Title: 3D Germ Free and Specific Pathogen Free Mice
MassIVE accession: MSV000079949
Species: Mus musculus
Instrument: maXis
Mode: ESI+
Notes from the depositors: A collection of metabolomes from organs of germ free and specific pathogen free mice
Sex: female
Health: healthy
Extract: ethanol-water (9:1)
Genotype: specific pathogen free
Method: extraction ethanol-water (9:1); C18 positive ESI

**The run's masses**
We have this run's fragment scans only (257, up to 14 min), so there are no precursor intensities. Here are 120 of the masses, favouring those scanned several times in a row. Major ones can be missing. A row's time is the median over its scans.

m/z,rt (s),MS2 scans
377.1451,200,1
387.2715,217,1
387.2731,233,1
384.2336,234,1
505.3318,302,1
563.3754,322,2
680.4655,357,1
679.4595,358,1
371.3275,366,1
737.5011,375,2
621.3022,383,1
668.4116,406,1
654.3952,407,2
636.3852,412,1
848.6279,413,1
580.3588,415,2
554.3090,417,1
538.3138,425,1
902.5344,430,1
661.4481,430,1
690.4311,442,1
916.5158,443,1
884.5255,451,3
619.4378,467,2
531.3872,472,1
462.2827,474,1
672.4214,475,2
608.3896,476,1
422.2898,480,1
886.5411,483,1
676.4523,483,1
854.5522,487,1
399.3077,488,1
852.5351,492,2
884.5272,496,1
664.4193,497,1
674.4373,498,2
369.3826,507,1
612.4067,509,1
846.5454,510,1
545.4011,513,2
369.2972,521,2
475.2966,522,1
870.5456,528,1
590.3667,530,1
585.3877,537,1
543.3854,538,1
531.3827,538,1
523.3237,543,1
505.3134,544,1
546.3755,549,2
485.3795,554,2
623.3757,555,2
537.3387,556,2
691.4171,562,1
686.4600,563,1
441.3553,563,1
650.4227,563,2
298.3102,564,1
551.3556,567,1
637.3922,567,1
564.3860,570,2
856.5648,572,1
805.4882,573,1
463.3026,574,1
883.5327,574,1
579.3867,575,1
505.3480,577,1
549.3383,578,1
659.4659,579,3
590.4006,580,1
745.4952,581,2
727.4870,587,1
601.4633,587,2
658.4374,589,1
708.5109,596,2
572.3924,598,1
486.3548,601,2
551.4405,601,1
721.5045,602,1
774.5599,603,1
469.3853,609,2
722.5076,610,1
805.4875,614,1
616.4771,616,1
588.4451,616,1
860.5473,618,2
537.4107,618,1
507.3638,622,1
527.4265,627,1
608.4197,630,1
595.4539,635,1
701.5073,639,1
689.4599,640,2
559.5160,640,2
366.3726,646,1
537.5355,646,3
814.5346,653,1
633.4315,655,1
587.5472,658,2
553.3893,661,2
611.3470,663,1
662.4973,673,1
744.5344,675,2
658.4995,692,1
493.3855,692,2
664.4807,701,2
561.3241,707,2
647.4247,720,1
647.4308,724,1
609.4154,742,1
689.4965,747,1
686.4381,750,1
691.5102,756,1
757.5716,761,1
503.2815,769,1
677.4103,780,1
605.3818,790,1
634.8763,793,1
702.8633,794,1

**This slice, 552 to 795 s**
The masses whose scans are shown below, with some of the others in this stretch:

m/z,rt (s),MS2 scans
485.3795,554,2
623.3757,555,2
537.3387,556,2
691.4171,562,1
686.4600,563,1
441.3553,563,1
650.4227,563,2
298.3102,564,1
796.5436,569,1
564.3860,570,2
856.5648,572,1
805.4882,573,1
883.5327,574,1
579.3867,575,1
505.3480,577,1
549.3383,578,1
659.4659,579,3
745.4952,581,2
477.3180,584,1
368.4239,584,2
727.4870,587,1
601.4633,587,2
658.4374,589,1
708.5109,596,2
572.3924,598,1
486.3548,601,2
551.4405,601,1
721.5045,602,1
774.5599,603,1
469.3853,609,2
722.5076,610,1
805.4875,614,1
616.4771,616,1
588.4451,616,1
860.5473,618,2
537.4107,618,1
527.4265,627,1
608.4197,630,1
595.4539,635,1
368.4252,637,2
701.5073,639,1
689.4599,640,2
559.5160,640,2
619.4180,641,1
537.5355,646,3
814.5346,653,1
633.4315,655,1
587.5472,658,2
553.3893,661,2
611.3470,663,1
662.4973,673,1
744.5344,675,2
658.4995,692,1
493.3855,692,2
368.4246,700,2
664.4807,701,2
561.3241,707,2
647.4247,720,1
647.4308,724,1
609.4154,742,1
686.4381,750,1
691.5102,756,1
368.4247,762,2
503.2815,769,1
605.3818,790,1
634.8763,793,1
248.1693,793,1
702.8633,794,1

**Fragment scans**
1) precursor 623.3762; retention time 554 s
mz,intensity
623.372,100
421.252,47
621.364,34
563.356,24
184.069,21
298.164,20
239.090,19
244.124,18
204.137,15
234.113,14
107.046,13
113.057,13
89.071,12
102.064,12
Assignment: Neutral losses: C2H4O2 to 563.356. By mass alone: 89.071 C3H9N2O+. No confident formula. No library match.

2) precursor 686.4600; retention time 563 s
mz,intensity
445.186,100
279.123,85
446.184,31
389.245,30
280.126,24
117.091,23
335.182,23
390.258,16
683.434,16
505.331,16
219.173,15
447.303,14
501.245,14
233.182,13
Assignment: Ion formula C40H64NO8+; adduct and structure open. This scan alone may not settle the call.

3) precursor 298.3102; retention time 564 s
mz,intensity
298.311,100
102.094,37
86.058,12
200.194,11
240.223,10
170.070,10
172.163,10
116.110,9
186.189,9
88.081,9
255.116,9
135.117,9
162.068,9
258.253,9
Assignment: Tentative composition C19H40NO+.

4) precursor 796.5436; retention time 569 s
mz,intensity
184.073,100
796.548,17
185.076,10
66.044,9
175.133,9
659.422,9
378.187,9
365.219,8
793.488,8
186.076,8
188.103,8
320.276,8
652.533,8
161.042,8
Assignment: Tentative composition C44H79NO9P+. This scan alone may not settle the call.
Assigned peaks:
- 175.133: C9H19O3+
- 184.073: C5H15NO4P+
- 796.548: C44H79NO9P+ (precursor)

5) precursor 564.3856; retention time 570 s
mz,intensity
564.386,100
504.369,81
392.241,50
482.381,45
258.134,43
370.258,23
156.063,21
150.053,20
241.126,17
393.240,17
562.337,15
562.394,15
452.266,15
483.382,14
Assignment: No confident formula. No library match.

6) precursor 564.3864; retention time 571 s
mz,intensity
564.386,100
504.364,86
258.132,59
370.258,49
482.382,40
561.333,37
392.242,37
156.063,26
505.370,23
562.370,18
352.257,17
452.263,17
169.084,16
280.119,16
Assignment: Neutral losses: C2H4O2 to 504.364. No confident formula. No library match.

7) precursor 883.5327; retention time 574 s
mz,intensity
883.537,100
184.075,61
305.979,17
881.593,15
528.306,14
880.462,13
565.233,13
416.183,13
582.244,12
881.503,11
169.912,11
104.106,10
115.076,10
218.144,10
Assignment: By mass alone: 115.076 C6H11O2+, 104.106 C5H14NO+. Commonly read as 104.106 (choline), though other structures fit. No confident formula. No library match.

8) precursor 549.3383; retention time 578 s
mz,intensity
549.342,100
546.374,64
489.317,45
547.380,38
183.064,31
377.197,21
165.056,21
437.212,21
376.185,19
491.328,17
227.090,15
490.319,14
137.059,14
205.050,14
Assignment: Neutral losses: C2H4O2 to 489.317. No confident formula. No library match.

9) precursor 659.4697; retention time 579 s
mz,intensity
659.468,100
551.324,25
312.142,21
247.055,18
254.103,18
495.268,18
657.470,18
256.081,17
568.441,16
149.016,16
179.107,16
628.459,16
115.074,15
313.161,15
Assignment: Tentative composition C34H68NaO10+. Another ion of the same compound would help confirm this.

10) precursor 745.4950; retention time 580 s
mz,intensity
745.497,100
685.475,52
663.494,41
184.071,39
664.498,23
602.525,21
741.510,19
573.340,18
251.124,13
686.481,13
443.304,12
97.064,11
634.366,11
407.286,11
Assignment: Neutral losses: C2H4O2 to 685.475. No confident formula. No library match.

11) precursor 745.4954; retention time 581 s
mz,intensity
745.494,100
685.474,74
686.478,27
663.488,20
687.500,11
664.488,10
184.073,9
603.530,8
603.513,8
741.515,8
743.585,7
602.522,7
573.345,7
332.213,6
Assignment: Neutral losses: C2H4O2 to 685.474. No confident formula. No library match.

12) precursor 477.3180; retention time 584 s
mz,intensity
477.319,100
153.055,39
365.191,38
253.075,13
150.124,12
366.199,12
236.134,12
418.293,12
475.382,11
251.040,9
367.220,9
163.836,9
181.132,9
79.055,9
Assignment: By mass alone: 79.055 C6H7+. No confident formula. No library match.

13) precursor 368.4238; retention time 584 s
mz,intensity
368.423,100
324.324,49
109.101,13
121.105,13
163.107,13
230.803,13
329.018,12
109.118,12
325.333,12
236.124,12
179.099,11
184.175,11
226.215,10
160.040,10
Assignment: Tentative composition C25H54N+. This scan alone may not settle the call. Some main peaks are unassigned, so the spectrum may be mixed.

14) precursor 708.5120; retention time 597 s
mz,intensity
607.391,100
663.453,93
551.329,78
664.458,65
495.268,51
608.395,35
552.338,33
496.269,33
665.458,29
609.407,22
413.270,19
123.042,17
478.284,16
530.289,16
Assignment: Tentative composition C49H67NNaO+. This scan alone may not settle the call.
Assigned peaks:
- 495.268: C35H36NaO+
- 551.329: C39H44NaO+
- 552.338: C39H45NaO+•
- 607.391: C43H52NaO+
- 609.407: C43H54NaO+ loss of C6H13N
- 663.453: C47H60NaO+ loss of C2H7N
- 664.458: C47H61NaO+•
- 665.458: C46H60NNaO+•

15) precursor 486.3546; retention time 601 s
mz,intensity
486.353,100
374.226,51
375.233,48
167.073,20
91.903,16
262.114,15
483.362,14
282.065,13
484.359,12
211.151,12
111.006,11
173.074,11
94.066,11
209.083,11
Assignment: By mass alone: 94.066 C6H8N+. No confident formula. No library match.

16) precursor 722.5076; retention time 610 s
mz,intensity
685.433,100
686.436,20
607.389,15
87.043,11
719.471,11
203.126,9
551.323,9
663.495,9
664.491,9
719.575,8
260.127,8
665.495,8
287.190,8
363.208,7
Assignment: By mass alone: 87.043 C4H7O2+. No confident formula. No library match.

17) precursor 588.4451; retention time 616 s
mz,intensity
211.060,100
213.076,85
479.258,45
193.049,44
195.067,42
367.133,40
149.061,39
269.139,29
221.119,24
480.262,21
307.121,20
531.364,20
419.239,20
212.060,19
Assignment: Tentative composition C32H62NO8+. Another ion of the same compound would help confirm this.

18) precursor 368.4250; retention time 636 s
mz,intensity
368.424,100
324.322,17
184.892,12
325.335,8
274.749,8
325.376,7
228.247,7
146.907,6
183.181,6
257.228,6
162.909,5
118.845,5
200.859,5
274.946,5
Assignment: Tentative composition C25H54N+. This scan alone may not settle the call.

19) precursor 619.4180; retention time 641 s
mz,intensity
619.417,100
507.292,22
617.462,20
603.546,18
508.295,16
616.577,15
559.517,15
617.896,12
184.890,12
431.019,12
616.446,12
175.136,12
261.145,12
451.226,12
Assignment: Tentative composition C34H60NaO8+.

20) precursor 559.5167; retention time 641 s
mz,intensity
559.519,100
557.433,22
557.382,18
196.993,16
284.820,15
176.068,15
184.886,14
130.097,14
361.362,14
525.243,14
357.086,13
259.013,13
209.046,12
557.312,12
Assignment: Tentative composition C34H68N2NaO2+. Another ion of the same compound would help confirm this.

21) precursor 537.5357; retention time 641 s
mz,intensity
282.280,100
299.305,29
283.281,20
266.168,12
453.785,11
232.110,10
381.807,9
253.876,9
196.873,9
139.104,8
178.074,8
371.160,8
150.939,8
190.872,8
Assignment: Tentative composition C34H69N2O2+.
Assigned peaks:
- 282.280: C18H36NO+
- 299.305: C18H39N2O+
Ranked candidates for C34H68N2O2 [M+H]+:
- N-[2-(hexadecanoylamino)ethyl]hexadecanamide, CCCCCCCCCCCCCCCC(=O)NCCNC(=O)CCCCCCCCCCCCCCC, p=0.29
- not listed, p=0.71

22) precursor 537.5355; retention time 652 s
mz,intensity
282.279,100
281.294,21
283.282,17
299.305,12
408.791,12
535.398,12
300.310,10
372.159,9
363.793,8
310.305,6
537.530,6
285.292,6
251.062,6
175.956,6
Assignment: C34H69N2O2+; most likely C34H68N2O2 as [M+H]+. No structure assigned. Likely class: Fatty Acyls.
Assigned peaks:
- 281.294: C18H37N2+
- 282.279: C18H36NO+
- 299.305: C18H39N2O+
- 537.530: C34H69N2O2+ (precursor)
Ranked candidates for C34H68N2O2 [M+H]+:
- N-[2-(hexadecanoylamino)ethyl]hexadecanamide, CCCCCCCCCCCCCCCC(=O)NCCNC(=O)CCCCCCCCCCCCCCC, p=0.22
- 2-hexyl-N-[2-(2-hexyldecanoylamino)ethyl]decanamide, CCCCCCCCC(CCCCCC)C(=O)NCCNC(=O)C(CCCCCC)CCCCCCCC, p=0.04
- not listed, p=0.74

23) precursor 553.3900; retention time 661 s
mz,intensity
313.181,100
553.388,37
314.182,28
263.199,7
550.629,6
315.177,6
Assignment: Tentative composition C30H58NaO5S+.
Assigned peaks:
- 263.199: C15H28NaO2+
- 313.181: C15H30NaO3S+
- 553.388: C30H58NaO5S+ (precursor)
Ranked candidates for C30H58O5S [M+Na]+:
- Didodecyl 3,3'-sulphinylbispropionate, CCCCCCCCCCCCOC(=O)CC[S+]([O-])CCC(=O)OCCCCCCCCCCCC, p=0.37
- not listed, p=0.63

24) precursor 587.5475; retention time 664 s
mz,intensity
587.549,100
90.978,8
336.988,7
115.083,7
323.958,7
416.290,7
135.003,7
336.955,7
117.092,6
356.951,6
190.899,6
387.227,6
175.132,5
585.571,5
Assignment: Tentative composition C36H72N2NaO2+. Another ion of the same compound would help confirm this.

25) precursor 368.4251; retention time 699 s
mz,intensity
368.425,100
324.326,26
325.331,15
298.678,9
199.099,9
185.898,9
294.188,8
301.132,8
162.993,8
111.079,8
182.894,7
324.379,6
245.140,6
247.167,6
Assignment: Tentative composition C25H54N+. This scan alone may not settle the call.

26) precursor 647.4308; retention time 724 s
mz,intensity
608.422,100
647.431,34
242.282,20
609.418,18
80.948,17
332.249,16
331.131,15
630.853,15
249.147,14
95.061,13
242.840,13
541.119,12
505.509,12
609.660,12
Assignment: By mass alone: 95.061 C5H7N2+. No confident formula. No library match.

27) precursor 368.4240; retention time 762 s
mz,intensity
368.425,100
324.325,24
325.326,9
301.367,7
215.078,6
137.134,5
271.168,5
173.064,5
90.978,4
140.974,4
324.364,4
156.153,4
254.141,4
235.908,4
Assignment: Tentative composition C25H54N+.

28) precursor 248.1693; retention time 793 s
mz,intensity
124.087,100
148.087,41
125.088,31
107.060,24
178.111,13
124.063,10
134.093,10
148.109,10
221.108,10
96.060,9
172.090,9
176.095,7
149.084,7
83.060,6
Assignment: Tentative composition C12H19N6+. The selected precursor is its M+1 isotope peak.

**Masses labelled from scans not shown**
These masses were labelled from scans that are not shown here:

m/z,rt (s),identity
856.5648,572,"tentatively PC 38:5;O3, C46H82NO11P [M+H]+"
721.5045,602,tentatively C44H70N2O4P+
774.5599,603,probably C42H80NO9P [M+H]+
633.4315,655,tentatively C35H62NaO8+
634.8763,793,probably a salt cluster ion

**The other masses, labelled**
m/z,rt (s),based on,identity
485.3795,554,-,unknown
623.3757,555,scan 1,unknown
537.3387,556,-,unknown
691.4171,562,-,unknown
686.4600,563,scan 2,probably C40H64NO8+
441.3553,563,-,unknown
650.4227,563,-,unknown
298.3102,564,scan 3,tentatively C19H40NO+
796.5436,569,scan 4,tentatively C44H79NO9P+
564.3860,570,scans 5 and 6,unknown
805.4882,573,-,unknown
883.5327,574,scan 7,unknown
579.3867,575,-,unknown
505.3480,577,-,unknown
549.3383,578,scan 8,unknown
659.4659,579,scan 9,tentatively C34H68NaO10+
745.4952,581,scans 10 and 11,unknown
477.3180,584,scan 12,unknown
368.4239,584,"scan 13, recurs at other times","tentatively C25H54N+ (the spectrum may be mixed) (perhaps background, or a peak's tail)"
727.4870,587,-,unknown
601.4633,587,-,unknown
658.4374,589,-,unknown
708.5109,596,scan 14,tentatively C49H67NNaO+
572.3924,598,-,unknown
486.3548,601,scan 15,unknown
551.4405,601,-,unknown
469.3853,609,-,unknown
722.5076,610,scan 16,unknown
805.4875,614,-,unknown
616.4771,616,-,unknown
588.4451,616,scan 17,tentatively C32H62NO8+
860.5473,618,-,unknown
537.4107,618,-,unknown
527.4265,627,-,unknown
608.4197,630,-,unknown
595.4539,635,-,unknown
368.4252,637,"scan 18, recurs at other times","tentatively C25H54N+ (perhaps background, or a peak's tail)"
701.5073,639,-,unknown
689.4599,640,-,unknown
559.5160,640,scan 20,tentatively C34H68N2NaO2+
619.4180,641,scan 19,tentatively C34H60NaO8+
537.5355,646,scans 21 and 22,probably C34H68N2O2 [M+H]+
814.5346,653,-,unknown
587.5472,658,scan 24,tentatively C36H72N2NaO2+
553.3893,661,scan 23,tentatively C30H58NaO5S+
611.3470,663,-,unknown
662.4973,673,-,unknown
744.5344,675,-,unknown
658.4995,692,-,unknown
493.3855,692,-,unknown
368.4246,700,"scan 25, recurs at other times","tentatively C25H54N+ (perhaps background, or a peak's tail)"
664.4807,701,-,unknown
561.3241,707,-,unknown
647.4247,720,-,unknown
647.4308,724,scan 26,unknown
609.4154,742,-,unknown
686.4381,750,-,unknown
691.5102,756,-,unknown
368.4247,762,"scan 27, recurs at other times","tentatively C25H54N+ (perhaps background, or a peak's tail)"
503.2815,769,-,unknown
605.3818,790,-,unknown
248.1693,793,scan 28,perhaps an isotope peak of C12H19N6+
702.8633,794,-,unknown